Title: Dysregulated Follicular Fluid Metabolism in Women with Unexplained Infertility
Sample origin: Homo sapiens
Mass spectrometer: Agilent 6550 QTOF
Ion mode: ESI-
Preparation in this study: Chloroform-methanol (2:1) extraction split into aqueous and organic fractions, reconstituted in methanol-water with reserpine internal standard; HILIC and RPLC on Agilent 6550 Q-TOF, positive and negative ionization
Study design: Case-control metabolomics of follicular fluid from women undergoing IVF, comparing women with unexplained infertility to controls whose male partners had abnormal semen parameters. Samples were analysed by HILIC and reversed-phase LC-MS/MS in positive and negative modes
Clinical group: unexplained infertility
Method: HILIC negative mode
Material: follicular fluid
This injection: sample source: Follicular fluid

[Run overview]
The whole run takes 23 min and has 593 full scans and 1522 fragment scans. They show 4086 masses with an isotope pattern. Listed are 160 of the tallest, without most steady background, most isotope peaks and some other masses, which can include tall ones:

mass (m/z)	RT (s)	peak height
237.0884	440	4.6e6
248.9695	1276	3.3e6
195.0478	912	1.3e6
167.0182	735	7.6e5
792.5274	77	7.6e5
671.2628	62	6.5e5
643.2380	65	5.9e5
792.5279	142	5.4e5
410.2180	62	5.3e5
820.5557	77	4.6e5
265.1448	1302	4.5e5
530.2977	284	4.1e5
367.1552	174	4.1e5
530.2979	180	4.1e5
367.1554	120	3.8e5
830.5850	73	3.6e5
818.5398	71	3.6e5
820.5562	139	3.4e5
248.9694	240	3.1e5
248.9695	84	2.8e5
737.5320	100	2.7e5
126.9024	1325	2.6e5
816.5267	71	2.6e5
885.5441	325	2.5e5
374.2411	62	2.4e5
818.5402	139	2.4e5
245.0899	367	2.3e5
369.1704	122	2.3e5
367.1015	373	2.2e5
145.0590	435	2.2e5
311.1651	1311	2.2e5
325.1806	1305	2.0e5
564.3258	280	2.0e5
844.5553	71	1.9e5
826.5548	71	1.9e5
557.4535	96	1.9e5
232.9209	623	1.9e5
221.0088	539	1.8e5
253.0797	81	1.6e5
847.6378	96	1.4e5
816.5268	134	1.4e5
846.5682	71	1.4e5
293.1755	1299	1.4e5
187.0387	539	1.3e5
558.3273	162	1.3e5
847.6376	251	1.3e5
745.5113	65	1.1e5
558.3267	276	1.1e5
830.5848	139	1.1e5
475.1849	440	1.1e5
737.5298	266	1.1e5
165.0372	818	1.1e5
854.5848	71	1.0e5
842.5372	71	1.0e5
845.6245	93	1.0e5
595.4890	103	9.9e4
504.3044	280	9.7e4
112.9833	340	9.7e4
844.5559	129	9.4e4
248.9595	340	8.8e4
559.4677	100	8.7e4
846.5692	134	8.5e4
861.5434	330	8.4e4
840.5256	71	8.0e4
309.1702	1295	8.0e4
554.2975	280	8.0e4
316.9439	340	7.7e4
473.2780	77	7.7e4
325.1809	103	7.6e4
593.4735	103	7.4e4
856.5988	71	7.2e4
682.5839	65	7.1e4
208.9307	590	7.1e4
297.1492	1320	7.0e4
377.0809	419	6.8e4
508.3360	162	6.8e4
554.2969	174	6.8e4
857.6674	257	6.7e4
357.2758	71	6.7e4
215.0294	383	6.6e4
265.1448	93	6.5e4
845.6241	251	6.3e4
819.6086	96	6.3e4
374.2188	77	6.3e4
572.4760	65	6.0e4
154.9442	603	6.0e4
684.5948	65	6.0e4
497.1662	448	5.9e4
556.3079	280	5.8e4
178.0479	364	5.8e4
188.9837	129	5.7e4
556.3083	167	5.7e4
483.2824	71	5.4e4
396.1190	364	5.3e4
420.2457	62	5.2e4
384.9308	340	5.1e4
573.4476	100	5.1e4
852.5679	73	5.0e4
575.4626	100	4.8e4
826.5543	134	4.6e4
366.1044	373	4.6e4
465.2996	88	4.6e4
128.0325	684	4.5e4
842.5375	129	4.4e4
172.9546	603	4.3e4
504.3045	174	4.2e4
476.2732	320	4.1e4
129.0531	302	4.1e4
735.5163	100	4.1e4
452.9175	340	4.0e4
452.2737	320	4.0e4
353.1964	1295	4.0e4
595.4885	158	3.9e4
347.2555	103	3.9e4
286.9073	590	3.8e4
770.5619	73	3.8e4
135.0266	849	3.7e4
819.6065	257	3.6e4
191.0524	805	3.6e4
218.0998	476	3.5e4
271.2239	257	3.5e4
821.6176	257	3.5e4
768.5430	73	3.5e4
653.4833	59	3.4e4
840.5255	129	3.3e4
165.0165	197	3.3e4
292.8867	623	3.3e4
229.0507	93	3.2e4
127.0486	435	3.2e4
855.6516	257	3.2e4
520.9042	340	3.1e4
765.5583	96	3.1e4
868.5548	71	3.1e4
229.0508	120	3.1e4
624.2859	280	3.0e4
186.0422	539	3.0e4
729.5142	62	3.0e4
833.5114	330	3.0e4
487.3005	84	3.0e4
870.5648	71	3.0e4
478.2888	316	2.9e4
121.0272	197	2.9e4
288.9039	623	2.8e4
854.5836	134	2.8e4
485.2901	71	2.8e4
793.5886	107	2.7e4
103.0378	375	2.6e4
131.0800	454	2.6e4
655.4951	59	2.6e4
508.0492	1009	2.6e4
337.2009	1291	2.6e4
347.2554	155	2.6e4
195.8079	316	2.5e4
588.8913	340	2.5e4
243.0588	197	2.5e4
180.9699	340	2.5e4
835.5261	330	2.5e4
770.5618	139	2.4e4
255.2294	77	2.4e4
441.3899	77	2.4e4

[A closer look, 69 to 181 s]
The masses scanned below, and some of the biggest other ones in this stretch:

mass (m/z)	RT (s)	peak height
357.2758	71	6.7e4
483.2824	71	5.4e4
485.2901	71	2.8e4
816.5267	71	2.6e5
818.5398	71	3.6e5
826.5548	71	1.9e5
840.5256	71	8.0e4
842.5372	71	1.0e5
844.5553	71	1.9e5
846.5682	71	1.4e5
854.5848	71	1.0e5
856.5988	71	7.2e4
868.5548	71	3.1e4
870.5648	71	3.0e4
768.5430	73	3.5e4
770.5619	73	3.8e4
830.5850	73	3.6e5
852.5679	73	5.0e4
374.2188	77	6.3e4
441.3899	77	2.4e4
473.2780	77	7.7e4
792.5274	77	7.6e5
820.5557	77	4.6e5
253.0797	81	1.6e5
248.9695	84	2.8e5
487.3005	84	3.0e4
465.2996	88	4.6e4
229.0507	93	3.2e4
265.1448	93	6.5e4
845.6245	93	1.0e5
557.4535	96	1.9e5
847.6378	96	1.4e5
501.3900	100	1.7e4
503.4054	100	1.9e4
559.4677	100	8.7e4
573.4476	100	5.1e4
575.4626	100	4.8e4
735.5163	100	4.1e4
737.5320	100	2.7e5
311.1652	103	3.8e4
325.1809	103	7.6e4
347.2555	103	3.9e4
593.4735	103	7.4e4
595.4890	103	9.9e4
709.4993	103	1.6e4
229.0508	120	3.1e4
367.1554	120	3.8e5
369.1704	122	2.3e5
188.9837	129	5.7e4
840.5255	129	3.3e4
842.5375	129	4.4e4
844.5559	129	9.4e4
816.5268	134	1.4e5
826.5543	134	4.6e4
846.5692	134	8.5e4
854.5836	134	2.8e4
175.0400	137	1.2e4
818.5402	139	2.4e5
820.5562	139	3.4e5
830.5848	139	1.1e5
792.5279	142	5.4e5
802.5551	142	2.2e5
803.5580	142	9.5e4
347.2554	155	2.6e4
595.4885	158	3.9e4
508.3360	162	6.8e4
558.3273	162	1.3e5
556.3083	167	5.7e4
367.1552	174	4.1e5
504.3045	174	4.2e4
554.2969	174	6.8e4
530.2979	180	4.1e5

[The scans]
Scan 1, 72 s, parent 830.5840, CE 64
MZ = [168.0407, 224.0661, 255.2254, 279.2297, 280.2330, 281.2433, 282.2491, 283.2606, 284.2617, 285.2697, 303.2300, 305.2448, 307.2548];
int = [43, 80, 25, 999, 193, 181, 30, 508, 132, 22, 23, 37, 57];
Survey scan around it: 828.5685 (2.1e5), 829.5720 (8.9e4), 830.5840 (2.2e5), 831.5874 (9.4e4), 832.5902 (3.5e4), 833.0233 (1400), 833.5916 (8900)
Composition C45H85NO10P-; not identified further. (p = 0.98). Class: Glycerophospholipids.
Assigned peaks:
  283.2606 C18H35O2-
  279.2297 C18H31O2-
  168.0407 C4H11NO4P-

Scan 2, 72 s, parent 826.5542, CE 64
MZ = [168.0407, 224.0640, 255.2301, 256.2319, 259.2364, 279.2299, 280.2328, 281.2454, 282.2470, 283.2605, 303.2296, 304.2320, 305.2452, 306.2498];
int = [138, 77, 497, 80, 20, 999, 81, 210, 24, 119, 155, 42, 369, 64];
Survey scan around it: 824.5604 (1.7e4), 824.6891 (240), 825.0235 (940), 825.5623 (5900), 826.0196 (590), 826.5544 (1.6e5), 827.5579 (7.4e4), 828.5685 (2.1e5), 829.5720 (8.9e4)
Likely formula C44H80NO8P ([M+HCOO]-, ion C45H81NO10P-). (p = 0.96).
Assigned peaks:
  305.2452 C20H33O2-
  303.2296 C20H31O2-
  283.2605 C18H35O2-
  281.2454 C18H33O2-
  279.2299 C18H31O2-
  255.2301 C16H31O2-
  168.0407 C8H8O4-•

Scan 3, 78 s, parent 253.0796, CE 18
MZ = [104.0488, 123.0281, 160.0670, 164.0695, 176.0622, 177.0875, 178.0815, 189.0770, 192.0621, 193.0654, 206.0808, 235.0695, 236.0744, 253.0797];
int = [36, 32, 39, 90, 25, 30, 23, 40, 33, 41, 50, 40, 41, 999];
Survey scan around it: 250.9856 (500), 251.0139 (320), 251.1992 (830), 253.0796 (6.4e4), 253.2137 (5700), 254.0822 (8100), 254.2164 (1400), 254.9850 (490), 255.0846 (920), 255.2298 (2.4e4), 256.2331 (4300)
Mass differences fit H2O to 235.0695. By mass alone: 104.0488 C7H6N-.

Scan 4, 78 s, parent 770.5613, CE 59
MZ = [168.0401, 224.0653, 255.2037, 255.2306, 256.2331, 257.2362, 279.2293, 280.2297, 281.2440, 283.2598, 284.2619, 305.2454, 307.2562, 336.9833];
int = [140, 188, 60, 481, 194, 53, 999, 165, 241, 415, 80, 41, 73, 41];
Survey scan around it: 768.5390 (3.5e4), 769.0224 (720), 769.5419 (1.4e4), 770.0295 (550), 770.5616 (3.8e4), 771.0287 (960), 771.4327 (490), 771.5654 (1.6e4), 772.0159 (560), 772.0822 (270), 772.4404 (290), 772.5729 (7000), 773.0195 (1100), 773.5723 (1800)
Ion formula probably C43H81NO8P-.
Assigned peaks:
  305.2454 C20H33O2-
  279.2293 C18H31O2-
  255.2306 C16H31O2-

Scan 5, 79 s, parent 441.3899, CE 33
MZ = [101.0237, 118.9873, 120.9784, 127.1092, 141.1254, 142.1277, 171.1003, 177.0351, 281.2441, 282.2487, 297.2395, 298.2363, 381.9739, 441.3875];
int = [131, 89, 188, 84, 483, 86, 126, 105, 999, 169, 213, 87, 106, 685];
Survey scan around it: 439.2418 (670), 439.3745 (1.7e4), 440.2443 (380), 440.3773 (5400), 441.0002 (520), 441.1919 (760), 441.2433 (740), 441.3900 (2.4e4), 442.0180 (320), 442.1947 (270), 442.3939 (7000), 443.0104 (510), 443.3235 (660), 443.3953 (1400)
By mass alone: 101.0237 C4H5O3-.

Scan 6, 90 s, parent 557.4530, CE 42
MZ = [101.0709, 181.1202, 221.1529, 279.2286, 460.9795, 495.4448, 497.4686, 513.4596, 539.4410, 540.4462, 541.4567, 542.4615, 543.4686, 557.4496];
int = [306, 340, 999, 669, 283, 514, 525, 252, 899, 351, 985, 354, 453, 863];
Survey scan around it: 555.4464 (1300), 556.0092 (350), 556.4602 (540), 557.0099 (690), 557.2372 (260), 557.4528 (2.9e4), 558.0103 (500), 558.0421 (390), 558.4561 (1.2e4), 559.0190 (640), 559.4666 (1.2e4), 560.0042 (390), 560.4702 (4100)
Ion formula probably C36H61O4-. Some main peaks are unassigned, so the spectrum may be mixed.

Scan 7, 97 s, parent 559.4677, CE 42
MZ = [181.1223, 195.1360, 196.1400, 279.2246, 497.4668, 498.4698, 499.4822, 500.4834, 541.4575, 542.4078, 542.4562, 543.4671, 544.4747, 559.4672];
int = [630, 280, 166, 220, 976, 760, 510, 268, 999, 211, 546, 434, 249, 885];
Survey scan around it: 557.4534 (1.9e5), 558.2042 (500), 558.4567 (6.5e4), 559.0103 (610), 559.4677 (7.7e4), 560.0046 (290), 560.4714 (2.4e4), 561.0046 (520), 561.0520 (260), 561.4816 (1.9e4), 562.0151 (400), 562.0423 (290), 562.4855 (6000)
Ion formula probably C36H63O4-.

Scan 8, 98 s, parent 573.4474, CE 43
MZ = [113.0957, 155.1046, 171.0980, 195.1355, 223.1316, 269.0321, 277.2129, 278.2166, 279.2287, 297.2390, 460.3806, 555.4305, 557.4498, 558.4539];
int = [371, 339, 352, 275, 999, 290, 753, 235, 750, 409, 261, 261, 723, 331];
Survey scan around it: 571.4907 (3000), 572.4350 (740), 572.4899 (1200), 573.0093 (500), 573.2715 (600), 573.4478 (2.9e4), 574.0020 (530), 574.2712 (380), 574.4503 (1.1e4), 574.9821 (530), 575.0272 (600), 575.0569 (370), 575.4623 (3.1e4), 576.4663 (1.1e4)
Ion formula probably C36H61O5-. Some main peaks are unassigned, so the spectrum may be mixed.

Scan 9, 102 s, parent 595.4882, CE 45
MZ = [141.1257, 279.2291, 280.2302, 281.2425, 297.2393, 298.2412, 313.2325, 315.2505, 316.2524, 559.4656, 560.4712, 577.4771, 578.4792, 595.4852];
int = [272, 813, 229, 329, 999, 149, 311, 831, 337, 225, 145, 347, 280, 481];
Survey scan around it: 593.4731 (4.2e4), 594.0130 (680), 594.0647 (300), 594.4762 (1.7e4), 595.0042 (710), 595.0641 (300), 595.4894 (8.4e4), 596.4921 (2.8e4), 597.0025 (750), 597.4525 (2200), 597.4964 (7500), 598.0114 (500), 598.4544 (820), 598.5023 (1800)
Possibly a dimer of the ion at 297.2393. Mass differences fit H2O to 577.4771, 2 H2O to 559.4656.

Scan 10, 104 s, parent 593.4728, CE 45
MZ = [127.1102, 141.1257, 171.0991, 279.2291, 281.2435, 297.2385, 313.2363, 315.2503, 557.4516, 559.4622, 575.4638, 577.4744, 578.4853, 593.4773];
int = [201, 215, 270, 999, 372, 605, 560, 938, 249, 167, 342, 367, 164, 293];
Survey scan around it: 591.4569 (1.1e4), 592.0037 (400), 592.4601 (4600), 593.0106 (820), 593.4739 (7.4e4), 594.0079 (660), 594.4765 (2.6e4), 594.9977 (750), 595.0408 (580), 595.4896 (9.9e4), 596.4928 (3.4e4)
Mass differences fit H2O to 575.4638, 2 H2O to 557.4516.

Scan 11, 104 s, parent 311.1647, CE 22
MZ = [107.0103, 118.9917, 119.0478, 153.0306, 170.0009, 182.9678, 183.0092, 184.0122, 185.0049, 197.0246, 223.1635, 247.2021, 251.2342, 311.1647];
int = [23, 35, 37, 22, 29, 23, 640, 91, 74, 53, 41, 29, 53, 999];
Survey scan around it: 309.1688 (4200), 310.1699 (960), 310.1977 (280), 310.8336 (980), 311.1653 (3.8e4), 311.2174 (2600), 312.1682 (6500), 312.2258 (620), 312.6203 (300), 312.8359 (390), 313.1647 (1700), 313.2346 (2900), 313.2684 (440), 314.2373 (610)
Composition C17H27O3S-; not identified further. A better scan would help confirm this.

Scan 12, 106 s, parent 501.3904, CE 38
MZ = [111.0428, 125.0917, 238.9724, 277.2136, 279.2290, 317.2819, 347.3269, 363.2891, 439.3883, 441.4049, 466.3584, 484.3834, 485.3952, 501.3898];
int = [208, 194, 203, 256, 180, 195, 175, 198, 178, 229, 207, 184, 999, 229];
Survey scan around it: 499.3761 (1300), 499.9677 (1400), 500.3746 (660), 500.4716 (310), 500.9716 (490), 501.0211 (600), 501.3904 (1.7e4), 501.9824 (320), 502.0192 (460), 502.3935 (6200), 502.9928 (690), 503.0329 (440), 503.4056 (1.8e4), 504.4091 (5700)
Ion formula probably C32H53O4-.

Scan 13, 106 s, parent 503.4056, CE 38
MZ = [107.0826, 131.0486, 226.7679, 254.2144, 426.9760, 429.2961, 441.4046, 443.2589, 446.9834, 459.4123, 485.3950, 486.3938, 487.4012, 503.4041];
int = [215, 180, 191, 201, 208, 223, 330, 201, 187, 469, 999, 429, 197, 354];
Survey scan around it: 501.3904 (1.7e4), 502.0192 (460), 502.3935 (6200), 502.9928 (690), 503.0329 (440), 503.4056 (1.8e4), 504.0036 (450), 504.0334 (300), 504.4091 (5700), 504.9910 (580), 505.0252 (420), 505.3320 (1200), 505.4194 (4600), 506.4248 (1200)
Ion formula probably C32H55O4-. Some main peaks are unassigned, so the spectrum may be mixed.

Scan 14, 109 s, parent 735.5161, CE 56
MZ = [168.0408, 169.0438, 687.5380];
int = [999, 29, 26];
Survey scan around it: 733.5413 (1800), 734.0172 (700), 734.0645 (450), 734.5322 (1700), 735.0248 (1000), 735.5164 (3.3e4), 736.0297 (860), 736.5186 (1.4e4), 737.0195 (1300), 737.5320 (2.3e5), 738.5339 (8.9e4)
Likely formula C39H77N2O6P ([M+Cl]-, ion C39H77ClN2O6P-). (p = 0.72).
Assigned peaks:
  168.0408 C4H11NO4P-

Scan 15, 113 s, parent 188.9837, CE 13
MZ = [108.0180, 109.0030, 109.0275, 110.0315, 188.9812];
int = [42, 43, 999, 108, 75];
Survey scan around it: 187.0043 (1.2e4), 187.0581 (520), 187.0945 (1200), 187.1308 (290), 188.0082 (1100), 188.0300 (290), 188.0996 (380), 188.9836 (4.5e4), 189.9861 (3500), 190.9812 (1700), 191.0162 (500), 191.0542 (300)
Ion formula probably C6H5O5S-. This spectrum alone may not be enough to confirm it. Some main peaks are unassigned, so the spectrum may be mixed.

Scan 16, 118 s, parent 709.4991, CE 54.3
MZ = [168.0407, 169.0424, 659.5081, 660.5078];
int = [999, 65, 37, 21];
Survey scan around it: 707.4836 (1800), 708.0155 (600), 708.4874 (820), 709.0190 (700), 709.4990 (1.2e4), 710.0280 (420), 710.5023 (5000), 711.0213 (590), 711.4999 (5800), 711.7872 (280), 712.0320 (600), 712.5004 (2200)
Tentative formulas, best first: C37H75ClN2O6P-, score 0.25.

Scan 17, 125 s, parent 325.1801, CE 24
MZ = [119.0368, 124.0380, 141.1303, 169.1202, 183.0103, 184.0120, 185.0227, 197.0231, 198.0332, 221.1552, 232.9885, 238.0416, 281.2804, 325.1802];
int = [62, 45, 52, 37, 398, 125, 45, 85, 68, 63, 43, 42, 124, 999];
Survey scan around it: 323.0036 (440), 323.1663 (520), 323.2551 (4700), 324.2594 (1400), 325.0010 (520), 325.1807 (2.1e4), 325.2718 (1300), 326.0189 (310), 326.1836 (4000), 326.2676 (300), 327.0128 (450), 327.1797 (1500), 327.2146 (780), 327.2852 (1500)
Ion formula probably C18H29O3S-. This spectrum alone may not be enough to confirm it.

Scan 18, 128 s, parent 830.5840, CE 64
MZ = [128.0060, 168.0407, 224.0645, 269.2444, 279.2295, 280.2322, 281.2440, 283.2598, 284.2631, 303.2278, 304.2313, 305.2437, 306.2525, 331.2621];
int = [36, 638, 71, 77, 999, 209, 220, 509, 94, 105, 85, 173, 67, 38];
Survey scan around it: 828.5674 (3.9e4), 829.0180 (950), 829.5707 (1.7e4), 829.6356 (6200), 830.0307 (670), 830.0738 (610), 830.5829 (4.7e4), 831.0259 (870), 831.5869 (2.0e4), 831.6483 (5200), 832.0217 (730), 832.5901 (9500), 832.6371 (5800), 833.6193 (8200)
Ion formula probably C45H85NO10P-. This spectrum alone may not be enough to confirm it. (p = 0.50).
Assigned peaks:
  279.2295 C18H31O2-
  168.0407 C8H8O4-•

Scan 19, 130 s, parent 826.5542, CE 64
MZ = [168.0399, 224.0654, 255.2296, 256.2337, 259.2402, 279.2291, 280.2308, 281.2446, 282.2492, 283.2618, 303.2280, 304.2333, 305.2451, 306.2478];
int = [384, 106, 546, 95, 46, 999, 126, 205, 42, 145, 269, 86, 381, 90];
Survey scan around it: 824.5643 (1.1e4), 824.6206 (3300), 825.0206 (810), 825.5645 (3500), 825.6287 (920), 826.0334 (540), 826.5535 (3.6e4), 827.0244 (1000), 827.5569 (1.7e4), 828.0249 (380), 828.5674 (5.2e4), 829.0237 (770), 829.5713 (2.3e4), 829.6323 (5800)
Likely formula C44H80NO8P ([M+HCOO]-, ion C45H81NO10P-). (p = 0.95). Class: Glycerophospholipids.
Assigned peaks:
  305.2451 C20H33O2-
  283.2618 C18H35O2-
  281.2446 C18H33O2-
  279.2291 C18H31O2-
  259.2402 C19H31-
  255.2296 C16H31O2-

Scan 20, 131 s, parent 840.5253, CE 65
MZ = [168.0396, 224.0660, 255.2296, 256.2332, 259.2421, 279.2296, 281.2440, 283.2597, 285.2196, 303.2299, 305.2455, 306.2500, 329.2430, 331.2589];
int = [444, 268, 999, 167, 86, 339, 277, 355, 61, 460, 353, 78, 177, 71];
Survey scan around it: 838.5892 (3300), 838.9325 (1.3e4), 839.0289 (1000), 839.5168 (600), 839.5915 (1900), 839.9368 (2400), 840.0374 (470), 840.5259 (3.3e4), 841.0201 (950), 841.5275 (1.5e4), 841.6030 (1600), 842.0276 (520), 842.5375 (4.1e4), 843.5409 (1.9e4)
By mass alone: 168.0396 C6H6N3O3-.

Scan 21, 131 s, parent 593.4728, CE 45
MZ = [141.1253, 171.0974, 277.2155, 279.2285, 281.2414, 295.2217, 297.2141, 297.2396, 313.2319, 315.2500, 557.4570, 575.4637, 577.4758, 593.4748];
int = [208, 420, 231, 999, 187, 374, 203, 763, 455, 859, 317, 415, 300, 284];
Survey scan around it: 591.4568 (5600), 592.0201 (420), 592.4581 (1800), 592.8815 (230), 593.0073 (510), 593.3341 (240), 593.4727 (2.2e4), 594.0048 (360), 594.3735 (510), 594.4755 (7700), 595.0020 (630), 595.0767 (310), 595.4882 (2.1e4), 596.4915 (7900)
Mass differences fit H2O to 575.4637.

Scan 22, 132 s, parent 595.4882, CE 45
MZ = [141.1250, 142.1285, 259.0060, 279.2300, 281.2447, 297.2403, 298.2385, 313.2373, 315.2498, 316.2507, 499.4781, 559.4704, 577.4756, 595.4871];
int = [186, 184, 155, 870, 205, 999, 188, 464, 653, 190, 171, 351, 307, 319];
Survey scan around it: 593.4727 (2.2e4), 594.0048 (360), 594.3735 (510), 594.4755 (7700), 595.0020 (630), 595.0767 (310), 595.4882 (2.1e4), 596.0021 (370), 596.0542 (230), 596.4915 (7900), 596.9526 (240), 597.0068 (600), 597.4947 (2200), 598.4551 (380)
Ion formula probably C36H67O6-. (p = 0.60).
Assigned peaks:
  595.4871 precursor
  577.4756 C36H65O5- (H2O lost)
  559.4704 C36H63O4- (2 H2O lost)
  315.2498 C18H35O4-
  313.2373 C18H33O4-
  297.2403 C18H33O3-
  281.2447 C18H33O2-
  279.2300 C18H31O2-

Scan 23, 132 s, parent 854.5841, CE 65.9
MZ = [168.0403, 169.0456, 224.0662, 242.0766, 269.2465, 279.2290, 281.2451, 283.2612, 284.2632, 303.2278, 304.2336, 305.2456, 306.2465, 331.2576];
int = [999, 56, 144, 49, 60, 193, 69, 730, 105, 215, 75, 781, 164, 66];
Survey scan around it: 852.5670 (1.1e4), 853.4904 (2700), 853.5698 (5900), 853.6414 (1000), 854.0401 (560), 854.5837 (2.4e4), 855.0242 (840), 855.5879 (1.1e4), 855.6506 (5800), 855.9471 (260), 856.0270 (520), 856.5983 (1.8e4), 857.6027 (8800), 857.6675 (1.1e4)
Ion formula probably C47H85NO10P-. (p = 0.85). Class: Glycerophospholipids.
Assigned peaks:
  305.2456 C20H33O2-
  283.2612 C18H35O2-
  281.2451 C18H33O2-
  279.2290 C18H31O2-
  269.2465 C17H33O2-
  242.0766 C7H17NO6P-
  224.0662 C7H15NO5P-

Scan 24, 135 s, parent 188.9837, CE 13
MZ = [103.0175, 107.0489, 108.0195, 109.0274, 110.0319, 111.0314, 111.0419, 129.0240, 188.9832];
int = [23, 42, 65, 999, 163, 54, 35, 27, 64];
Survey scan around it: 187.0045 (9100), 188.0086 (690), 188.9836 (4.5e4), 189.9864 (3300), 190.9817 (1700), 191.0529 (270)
Ion formula probably C6H5O5S-. This spectrum alone may not be enough to confirm it. Some main peaks are unassigned, so the spectrum may be mixed.

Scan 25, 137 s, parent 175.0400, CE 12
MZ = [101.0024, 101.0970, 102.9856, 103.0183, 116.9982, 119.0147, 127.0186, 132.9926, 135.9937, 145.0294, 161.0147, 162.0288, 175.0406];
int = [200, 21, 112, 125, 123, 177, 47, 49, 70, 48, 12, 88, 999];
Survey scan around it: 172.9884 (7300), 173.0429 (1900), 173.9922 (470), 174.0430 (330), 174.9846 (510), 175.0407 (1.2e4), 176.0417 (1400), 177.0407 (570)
Mass differences fit CH2O to 145.0294, C3H6 to 132.9926.

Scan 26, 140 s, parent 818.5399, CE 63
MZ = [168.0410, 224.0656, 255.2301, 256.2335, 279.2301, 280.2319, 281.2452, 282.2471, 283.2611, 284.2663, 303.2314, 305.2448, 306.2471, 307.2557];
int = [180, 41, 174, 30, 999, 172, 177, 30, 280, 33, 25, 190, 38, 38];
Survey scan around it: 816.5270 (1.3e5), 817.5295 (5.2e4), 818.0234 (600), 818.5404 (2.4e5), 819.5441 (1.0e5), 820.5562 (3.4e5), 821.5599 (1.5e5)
Ion formula probably C44H82ClNO8P-. (p = 0.54).
Assigned peaks:
  305.2448 C20H33O2-
  283.2611 C18H35O2-
  281.2452 C18H33O2-
  279.2301 C18H31O2-
  255.2301 C16H31O2-

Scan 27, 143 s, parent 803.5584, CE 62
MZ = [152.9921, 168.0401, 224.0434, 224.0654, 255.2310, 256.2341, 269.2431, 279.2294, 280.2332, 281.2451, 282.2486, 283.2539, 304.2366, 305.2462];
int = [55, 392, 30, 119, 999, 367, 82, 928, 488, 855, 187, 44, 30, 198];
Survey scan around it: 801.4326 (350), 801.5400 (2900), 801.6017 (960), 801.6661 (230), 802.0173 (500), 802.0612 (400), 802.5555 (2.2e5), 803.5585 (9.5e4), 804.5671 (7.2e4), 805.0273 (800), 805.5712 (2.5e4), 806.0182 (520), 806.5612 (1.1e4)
Probably PC 34:2, C42H80NO8P, as [M+HCOO]-. What was isolated is the M+1 isotope of that ion. (p = 0.90)

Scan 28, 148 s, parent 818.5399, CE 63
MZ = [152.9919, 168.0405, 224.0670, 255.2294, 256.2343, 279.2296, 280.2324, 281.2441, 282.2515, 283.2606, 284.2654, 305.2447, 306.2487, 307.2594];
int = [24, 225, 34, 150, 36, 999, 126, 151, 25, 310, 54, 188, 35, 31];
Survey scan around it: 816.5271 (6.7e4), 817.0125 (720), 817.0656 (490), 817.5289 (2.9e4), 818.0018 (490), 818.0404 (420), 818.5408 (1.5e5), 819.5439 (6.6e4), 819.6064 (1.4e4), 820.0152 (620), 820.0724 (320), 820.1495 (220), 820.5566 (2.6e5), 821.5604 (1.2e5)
Ion formula probably C44H82ClNO8P-. (p = 0.54).
Assigned peaks:
  305.2447 C20H33O2-
  283.2606 C18H35O2-
  279.2296 C18H31O2-
  255.2294 C16H31O2-
  168.0405 C8H8O4-•

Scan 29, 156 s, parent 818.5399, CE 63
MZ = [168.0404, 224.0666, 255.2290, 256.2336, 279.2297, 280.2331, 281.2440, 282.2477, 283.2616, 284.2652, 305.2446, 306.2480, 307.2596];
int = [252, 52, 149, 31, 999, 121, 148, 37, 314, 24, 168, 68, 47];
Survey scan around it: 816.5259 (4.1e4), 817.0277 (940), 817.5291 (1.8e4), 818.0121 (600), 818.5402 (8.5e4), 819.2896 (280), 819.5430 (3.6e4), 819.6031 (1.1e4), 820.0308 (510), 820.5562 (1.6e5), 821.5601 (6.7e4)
Ion formula probably C44H82ClNO8P-. (p = 0.54).
Assigned peaks:
  305.2446 C20H33O2-
  283.2616 C18H35O2-
  279.2297 C18H31O2-

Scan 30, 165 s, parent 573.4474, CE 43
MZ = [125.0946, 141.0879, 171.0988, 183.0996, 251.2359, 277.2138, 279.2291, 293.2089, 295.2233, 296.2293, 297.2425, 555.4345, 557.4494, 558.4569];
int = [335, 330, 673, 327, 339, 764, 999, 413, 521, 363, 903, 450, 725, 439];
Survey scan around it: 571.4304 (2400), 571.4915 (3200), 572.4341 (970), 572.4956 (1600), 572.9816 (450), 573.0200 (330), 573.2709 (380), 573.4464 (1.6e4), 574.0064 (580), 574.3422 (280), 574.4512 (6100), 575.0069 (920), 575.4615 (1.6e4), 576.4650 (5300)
Ion formula probably C36H61O5-. This spectrum alone may not be enough to confirm it. Some main peaks are unassigned, so the spectrum may be mixed.

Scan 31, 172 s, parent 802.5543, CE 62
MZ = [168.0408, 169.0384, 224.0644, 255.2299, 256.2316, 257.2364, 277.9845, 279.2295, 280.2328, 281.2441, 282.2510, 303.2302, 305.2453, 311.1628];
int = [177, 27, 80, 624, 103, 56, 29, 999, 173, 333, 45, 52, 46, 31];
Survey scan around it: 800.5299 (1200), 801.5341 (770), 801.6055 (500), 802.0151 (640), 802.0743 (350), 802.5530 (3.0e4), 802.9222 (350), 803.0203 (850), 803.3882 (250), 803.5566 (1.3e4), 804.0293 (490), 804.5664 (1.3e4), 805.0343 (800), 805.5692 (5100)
Probably PC 34:2, C42H80NO8P, as [M+HCOO]-. A better scan would help confirm this. (p = 0.89).
Assigned peaks:
  305.2453 C20H33O2-
  303.2302 C20H31O2-
  279.2295 C18H31O2-
  255.2299 C16H31O2-
  168.0408 C4H11NO4P-

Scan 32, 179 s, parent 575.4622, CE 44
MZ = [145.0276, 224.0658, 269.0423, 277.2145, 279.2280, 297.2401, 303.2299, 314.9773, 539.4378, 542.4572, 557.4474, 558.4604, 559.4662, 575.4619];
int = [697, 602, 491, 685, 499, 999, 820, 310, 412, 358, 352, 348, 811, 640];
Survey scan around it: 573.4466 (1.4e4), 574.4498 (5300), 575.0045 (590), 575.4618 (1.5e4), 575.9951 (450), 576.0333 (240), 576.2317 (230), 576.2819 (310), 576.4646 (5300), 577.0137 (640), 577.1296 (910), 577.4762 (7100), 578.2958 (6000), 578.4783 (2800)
Ion formula probably C36H63O5-.

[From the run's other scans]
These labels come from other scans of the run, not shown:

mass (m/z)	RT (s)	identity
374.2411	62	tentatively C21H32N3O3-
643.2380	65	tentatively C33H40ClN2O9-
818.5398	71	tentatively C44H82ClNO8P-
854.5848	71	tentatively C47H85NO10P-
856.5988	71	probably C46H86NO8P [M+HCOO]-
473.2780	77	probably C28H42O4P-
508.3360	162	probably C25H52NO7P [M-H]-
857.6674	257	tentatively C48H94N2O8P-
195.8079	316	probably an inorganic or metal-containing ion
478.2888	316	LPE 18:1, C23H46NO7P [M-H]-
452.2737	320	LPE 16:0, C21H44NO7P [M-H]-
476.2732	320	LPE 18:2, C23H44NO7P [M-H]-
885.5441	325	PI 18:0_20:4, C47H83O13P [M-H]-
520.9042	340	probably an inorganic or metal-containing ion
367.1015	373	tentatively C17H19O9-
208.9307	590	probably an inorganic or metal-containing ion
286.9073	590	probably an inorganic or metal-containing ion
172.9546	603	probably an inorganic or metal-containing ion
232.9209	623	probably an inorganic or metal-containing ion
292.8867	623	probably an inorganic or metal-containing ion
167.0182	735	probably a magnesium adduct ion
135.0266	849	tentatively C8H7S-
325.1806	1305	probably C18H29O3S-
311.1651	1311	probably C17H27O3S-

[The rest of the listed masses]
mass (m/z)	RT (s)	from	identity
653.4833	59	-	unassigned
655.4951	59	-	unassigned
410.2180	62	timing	probably [M+Cl]- of the molecule that gives 374.2411 (tentatively C21H33N3O3)
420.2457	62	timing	probably [M+HCOO]- of the molecule that gives 374.2411 (tentatively C21H33N3O3)
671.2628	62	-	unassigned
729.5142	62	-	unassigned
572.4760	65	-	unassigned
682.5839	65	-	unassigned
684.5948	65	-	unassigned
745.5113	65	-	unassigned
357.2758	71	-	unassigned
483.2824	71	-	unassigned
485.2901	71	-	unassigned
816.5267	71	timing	probably [M+Cl]- of the molecule that gives 826.5548 (C44H80NO8P)
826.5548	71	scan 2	probably C44H80NO8P [M+HCOO]-
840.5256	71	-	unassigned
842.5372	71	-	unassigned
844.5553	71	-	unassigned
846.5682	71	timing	probably [M+Cl]- of the molecule that gives 856.5988 (C46H86NO8P)
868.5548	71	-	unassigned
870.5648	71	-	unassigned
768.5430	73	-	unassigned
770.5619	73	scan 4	tentatively C43H81NO8P-
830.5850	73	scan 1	C45H85NO10P-
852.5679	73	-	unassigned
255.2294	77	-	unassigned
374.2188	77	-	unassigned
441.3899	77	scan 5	unassigned
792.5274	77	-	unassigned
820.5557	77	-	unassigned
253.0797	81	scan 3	unassigned
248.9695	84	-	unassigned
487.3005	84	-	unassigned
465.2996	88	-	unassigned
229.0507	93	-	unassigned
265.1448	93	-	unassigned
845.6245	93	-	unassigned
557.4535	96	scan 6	tentatively C36H61O4- (the spectrum may be mixed)
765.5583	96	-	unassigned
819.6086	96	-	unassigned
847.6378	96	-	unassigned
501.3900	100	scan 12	tentatively C32H53O4-
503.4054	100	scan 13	tentatively C32H55O4- (the spectrum may be mixed)
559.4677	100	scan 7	tentatively C36H63O4-
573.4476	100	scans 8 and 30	tentatively C36H61O5- (the spectrum may be mixed)
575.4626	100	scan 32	tentatively C36H63O5-
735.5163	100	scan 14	probably C39H77N2O6P [M+Cl]-
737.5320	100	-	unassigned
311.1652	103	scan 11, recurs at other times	probably C17H27O3S- (perhaps background, or a peak's tail)
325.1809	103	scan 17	tentatively C18H29O3S-
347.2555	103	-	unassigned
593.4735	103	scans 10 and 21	unassigned
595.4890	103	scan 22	tentatively C36H67O6-
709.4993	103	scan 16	unassigned
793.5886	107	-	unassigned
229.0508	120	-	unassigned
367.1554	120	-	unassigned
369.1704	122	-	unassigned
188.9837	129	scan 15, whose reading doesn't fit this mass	unassigned
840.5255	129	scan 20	unassigned
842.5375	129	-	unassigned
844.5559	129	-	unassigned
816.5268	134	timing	probably [M+Cl]- of the molecule that gives 826.5543 (C44H80NO8P)
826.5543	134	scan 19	probably C44H80NO8P [M+HCOO]-
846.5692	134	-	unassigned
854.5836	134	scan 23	tentatively C47H85NO10P-
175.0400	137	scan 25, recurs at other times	unassigned (perhaps background, or a peak's tail)
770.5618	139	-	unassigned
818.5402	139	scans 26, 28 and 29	tentatively C44H82ClNO8P-
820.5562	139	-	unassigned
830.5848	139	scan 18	tentatively C45H85NO10P-
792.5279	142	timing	probably [M+Cl]- of the molecule that gives 802.5551 (likely PC 34:2)
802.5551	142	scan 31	likely PC 34:2, C42H80NO8P [M+HCOO]-
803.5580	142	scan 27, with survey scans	probably an isotope peak of 802.5551
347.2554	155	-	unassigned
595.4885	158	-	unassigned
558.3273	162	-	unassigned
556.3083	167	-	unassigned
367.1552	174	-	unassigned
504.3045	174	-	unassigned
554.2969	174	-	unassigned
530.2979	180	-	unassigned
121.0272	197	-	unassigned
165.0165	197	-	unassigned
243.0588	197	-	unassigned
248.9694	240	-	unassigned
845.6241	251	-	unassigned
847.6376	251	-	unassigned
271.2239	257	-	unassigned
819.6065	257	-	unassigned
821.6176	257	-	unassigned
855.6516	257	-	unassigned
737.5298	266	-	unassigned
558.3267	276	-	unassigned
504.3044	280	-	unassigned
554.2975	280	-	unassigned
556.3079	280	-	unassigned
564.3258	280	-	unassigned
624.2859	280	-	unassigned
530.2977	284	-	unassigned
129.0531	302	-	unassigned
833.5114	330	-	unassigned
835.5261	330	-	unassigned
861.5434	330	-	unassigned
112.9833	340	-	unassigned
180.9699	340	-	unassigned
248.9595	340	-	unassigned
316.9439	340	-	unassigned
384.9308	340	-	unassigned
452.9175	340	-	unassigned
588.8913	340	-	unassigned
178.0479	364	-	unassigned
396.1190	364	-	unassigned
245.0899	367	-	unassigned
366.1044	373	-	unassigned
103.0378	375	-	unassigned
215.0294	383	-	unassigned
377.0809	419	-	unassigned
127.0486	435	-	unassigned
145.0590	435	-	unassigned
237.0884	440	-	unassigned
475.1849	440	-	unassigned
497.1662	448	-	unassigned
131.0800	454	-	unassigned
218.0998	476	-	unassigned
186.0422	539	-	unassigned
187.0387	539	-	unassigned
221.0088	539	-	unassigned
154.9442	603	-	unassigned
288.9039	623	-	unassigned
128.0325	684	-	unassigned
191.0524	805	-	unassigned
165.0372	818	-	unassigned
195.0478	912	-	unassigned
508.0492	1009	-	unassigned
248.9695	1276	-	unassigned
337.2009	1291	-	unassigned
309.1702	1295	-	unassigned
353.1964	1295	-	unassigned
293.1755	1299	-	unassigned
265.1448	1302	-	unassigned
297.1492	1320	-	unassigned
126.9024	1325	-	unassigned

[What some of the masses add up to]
- At 62 s, 3 masses probably come from one molecule, C21H33N3O3: 374.2411 [M-H]-, 420.2457 [M+HCOO]- and 410.2180 [M+Cl]-.
- At 71 s, 2 masses probably come from one molecule, C44H80NO8P: 826.5548 [M+HCOO]- and 816.5267 [M+Cl]-.
- At 71 s, 2 masses probably come from one molecule, C46H86NO8P: 856.5988 [M+HCOO]- and 846.5682 [M+Cl]-.
- At 134 s, 2 masses probably come from one molecule, C44H80NO8P: 826.5543 [M+HCOO]- and 816.5268 [M+Cl]-.
- At 142 s, 2 masses probably come from one molecule, likely PC 34:2 (C42H80NO8P): 802.5551 [M+HCOO]- and 792.5279 [M+Cl]-.